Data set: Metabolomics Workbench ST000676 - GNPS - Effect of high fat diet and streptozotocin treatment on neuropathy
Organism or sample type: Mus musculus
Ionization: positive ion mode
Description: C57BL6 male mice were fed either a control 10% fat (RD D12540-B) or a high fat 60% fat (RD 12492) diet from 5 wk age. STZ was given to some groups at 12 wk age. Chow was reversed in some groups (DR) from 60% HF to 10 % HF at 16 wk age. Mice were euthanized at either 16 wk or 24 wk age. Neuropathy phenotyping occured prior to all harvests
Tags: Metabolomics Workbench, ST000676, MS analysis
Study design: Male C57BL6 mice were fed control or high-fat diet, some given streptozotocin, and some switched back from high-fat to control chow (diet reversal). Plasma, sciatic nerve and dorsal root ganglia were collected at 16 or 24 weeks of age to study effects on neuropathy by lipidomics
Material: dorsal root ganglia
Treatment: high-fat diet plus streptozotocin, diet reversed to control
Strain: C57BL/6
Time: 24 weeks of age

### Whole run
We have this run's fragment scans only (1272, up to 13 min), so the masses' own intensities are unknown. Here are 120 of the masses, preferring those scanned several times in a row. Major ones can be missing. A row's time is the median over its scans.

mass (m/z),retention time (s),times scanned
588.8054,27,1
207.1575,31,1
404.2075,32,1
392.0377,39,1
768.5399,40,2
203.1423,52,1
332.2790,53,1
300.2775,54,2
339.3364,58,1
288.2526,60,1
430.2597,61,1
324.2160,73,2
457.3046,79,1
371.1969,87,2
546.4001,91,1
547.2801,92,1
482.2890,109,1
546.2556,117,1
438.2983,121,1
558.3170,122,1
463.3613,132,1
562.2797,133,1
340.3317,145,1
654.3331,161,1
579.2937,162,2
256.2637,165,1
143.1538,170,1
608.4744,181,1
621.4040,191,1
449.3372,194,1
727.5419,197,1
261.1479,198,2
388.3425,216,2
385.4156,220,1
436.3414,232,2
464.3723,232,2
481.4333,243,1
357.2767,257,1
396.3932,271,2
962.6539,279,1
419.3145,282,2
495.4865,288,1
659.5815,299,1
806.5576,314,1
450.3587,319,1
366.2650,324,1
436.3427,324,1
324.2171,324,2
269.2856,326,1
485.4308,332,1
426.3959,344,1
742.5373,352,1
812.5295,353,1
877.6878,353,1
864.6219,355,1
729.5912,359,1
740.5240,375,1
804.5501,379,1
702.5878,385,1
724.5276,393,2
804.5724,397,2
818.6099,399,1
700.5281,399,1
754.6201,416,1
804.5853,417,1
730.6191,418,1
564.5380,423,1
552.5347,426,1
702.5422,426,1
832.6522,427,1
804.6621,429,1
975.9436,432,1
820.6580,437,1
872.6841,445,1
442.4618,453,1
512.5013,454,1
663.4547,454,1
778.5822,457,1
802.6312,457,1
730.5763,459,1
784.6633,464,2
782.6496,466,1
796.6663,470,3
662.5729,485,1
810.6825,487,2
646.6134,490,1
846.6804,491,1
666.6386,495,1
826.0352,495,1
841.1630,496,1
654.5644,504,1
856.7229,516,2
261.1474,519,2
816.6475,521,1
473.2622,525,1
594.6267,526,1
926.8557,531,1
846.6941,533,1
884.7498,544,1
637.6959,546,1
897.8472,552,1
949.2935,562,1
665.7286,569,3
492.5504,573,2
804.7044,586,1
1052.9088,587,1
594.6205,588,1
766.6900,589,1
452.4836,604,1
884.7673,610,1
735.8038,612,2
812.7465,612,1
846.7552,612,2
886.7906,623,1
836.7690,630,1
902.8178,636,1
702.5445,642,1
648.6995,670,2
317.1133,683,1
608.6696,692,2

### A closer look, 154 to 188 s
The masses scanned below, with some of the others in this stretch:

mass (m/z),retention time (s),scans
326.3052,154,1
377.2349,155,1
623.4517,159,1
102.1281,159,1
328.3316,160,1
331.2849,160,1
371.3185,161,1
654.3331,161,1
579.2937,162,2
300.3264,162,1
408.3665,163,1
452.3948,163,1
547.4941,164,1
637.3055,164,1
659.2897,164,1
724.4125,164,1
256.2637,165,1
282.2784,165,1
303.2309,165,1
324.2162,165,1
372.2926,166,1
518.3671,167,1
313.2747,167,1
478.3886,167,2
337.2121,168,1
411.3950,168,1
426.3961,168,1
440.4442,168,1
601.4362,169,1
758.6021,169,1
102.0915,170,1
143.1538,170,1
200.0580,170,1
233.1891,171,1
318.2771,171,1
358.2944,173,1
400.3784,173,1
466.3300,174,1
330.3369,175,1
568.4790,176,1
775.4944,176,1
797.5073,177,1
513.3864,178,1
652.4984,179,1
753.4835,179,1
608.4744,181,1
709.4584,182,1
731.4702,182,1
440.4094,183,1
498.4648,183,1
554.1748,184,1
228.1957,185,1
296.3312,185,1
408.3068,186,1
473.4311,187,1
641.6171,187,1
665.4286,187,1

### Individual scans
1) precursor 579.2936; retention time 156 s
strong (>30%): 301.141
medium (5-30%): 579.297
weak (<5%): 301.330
Tentative composition C32H44NaO8+.

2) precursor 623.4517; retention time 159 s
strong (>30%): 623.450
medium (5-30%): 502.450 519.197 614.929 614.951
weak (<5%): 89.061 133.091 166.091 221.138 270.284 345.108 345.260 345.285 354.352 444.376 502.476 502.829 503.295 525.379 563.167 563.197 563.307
Fragments with one fitting formula: 89.061 C4H9O2+. Often a marker: 89.061 (polyethylene glycol unit); isomers are possible.

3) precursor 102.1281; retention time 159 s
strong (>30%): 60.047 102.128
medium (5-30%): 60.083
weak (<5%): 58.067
Tentative composition C6H16N+.

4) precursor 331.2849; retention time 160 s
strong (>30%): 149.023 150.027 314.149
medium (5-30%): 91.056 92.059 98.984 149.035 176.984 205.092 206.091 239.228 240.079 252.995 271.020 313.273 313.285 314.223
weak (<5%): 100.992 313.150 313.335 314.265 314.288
Likely formula C19H38O4 ([M+H]+, ion C19H39O4+).

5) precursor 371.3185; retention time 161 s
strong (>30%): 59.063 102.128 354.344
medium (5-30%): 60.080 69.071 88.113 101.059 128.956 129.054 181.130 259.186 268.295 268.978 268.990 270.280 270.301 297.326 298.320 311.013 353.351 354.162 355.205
Tentative composition C22H43O4+. This scan alone may not settle the call.

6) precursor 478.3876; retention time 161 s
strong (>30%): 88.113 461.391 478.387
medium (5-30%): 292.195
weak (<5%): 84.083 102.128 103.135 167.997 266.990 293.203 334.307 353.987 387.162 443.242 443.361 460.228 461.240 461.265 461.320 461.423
Tentative composition C29H52NO4+. This scan alone may not settle the call.
Fragment ions:
  88.113 C5H14N+
  478.387 precursor

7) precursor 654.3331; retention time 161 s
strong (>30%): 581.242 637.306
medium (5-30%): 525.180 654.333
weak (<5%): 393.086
Tentatively CC(C)(C)c1ccc(OP2(=O)OCC3(CO2)COP(=O)(Oc2ccc(C(C)(C)C)cc2C(C)(C)C)OC3)c(C(C)(C)C)c1 (C33H50O8P2, [M+NH4]+).
Fragment ions:
  525.180 C25H35O8P2+
  581.242 C29H43O8P2+ (C4H11N lost)
  637.306 C33H51O8P2+ (NH3 lost)
  654.333 precursor
Possible structures for C33H50O8P2 [M+NH4]+ (probability):
  CC(C)(C)c1ccc(OP2(=O)OCC3(CO2)COP(=O)(Oc2ccc(C(C)(C)C)cc2C(C)(C)C)OC3)c(C(C)(C)C)c1: 63%
  not listed: 37%

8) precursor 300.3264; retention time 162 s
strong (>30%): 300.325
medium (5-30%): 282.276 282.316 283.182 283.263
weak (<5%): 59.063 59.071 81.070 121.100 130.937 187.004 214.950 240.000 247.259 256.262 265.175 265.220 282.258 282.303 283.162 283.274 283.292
Tentative composition C19H42NO+.

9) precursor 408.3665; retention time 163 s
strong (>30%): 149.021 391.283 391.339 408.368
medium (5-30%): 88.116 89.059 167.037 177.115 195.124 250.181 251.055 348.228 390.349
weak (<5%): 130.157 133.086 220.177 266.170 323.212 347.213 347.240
Likely formula C22H46O5 ([M+NH4]+, ion C22H50NO5+). Likely class: Organooxygen compounds. This scan alone may not settle the call.
Fragment ions:
  195.124 C8H19O5+
  391.339 C22H47O5+ (NH3 lost)
  408.368 precursor
Possible structures for C22H46O5 [M+NH4]+ (probability):
  2-[2-[2-(2-tetradecoxyethoxy)ethoxy]ethoxy]ethanol, CCCCCCCCCCCCCCOCCOCCOCCOCCO: 41%
  not listed: 59%

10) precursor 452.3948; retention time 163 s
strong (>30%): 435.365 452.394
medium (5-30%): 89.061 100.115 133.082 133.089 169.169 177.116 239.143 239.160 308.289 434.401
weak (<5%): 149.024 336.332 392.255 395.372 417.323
Tentatively CCCCCCCCCCCCCCOCCOCCOCCOCCOCCO or a related isomer (C24H50O6, [M+NH4]+). This scan alone may not settle the call.
Fragment ions:
  435.365 C24H51O6+ (NH3 lost)
  452.394 precursor

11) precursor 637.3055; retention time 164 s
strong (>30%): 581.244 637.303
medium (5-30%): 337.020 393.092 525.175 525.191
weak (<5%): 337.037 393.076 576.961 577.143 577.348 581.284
Comes out with scan 7, and the two masses fit one molecule, C33H50O8P2, as [M+NH4]+ there and [M+H]+ here. The ion is then C33H51O8P2+.
Fragment ions:
  337.037 C15H15O5P2+
  525.175 C25H35O8P2+
  581.244 C29H43O8P2+ (C4H8 lost)
  637.303 precursor

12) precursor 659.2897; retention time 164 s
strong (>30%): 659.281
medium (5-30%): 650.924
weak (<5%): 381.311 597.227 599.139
Comes out with scan 7, and together they fit one molecule, C33H50O8P2, as [M+NH4]+ there and [M+Na]+ here. That would make the ion C33H50NaO8P2+.

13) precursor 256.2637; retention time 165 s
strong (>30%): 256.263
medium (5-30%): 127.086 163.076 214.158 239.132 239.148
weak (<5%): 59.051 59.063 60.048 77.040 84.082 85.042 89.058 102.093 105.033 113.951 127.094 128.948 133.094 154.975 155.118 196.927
Tentative composition C16H34NO+.

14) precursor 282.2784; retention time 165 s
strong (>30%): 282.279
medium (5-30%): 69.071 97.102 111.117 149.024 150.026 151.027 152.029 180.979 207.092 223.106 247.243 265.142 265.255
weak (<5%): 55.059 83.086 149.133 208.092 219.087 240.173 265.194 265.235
Ion formula C18H36NO+; adduct and structure open. This scan alone may not settle the call.

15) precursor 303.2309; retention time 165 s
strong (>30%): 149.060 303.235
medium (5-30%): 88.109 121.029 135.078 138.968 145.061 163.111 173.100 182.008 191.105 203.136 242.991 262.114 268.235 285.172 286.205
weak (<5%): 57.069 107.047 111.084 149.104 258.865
Likely formula C20H30O2 ([M+H]+, ion C20H31O2+).

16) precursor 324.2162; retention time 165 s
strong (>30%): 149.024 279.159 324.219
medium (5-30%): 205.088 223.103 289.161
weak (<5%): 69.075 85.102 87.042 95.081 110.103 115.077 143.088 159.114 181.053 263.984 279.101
Ion formula C18H30NO4+; adduct and structure open. This scan alone may not settle the call.
Fragment ions:
  85.102 C6H13+
  149.024 C8H5O3+
  279.159 C16H23O4+ (C2H7N lost)
  324.219 precursor

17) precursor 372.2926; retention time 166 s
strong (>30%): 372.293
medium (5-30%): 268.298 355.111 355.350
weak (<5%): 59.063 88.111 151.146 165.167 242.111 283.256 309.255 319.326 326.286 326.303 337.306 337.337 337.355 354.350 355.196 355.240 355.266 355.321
Neutral losses: NH3 to 355.266, CH2O2 to 326.286. Fragments with one fitting formula: 88.111 C5H14N+.

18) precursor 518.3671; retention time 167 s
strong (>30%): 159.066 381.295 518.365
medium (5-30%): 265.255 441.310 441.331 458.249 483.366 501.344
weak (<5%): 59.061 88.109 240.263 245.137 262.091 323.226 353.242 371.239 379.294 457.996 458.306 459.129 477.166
Formula candidates: C26H49N5NaO4+ 0.22. Fragments with one fitting formula: 59.061 C2H7N2+.

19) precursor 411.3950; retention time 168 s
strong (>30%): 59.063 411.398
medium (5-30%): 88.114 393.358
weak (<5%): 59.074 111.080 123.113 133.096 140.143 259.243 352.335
Fragments with one fitting formula: 140.143 C9H18N+, 133.096 C5H13N2O2+.

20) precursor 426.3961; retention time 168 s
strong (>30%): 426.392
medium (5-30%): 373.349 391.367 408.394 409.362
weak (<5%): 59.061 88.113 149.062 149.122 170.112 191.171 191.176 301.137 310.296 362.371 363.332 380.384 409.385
Tentative composition C26H52NO3+. This scan alone may not settle the call.

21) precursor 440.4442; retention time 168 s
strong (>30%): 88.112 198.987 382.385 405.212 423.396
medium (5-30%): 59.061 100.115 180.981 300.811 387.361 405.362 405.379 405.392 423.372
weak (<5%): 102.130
Fragments with one fitting formula: 88.112 C5H14N+, 59.061 C2H7N2+.

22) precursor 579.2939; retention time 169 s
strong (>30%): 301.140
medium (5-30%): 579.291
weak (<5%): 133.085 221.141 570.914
Tentative composition C32H44NaO8+.
Fragment ions:
  301.140 C16H22NaO4+
  579.291 precursor

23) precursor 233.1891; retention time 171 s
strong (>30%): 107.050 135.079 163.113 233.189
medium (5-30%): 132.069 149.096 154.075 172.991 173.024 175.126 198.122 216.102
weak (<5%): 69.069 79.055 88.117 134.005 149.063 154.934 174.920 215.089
Ion formula C16H25O+; adduct and structure open. This scan alone may not settle the call.
Fragment ions:
  107.050 C7H7O+
  135.079 C9H11O+ (C7H14 lost)
  149.096 C10H13O+ (C6H12 lost)
  233.189 precursor

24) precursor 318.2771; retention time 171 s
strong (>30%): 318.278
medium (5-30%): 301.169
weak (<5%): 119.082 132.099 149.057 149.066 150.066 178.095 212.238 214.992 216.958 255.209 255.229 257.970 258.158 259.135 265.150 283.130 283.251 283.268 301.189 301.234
No annotation.

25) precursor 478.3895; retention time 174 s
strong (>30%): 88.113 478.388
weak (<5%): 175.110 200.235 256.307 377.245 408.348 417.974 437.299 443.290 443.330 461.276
Ion formula C29H52NO4+; adduct and structure open. This scan alone may not settle the call.

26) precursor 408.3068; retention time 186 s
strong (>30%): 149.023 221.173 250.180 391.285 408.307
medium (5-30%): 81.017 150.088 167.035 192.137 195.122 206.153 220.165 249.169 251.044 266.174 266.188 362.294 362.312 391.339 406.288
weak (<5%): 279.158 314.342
Tentative composition C22H43NNaO4+. This ion alone may not settle the call.

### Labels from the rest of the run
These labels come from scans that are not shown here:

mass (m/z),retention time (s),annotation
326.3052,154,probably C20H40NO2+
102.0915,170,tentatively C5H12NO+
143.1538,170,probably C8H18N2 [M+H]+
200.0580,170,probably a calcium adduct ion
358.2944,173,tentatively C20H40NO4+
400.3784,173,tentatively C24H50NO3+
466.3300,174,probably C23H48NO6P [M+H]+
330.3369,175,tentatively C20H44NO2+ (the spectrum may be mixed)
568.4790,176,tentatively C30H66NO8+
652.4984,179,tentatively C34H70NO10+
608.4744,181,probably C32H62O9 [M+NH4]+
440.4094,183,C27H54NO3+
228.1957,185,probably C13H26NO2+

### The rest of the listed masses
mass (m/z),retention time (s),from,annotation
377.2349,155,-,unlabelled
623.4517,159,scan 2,unlabelled
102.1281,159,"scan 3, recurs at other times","tentatively C6H16N+ (perhaps background, or a peak's tail)"
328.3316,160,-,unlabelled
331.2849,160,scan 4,probably C19H38O4 [M+H]+
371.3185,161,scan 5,tentatively C22H43O4+
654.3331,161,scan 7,"tentatively CC(C)(C)c1ccc(OP2(=O)OCC3(CO2)COP(=O)(Oc2ccc(C(C)(C)C)cc2C(C)(C)C)OC3)c(C(C)(C)C)c1, C33H50O8P2 [M+NH4]+, usually a lab contaminant"
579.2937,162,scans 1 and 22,tentatively C32H44NaO8+
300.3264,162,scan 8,tentatively C19H42NO+
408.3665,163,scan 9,probably C22H46O5 [M+NH4]+
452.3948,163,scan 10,"tentatively CCCCCCCCCCCCCCOCCOCCOCCOCCOCCO or an isomer, C24H50O6 [M+NH4]+, usually a lab contaminant"
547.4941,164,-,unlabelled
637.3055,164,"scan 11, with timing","probably [M+H]+ of the molecule that gives 654.3331 (C33H50O8P2), usually a lab contaminant"
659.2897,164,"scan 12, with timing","probably [M+Na]+ of the molecule that gives 654.3331 (C33H50O8P2), usually a lab contaminant"
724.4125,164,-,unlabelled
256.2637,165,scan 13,tentatively C16H34NO+
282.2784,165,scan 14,probably C18H36NO+
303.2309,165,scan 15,probably C20H30O2 [M+H]+
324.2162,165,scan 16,probably C18H30NO4+
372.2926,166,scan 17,unlabelled
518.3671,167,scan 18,unlabelled
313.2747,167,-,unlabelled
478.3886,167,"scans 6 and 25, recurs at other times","tentatively C29H52NO4+ (perhaps background, or a peak's tail)"
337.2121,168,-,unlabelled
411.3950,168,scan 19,unlabelled
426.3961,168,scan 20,tentatively C26H52NO3+
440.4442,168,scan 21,unlabelled
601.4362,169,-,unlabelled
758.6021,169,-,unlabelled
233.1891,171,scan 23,probably C16H25O+
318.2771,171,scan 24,unlabelled
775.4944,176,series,"likely an ethoxylated polymer, one of a series 44.026 Da apart in neutral mass"
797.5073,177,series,"likely an ethoxylated polymer, one of a series 44.026 Da apart in neutral mass"
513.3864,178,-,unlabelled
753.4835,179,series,"likely an ethoxylated polymer, one of a series 44.026 Da apart in neutral mass"
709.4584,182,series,"likely an ethoxylated polymer, one of a series 44.026 Da apart in neutral mass"
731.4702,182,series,"likely an ethoxylated polymer, one of a series 44.026 Da apart in neutral mass"
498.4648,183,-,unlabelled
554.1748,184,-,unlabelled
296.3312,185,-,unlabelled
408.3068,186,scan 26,tentatively C22H43NNaO4+
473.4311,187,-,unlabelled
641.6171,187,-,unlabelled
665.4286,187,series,"likely an ethoxylated polymer, one of a series 44.026 Da apart in neutral mass"

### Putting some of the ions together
- At 161 s, 3 masses probably come from one molecule, tentatively CC(C)(C)c1ccc(OP2(=O)OCC3(CO2)COP(=O)(Oc2ccc(C(C)(C)C)cc2C(C)(C)C)OC3)c(C(C)(C)C)c1 (C33H50O8P2), usually a lab contaminant: 654.3331 [M+NH4]+, 637.3055 [M+H]+ and 659.2897 [M+Na]+.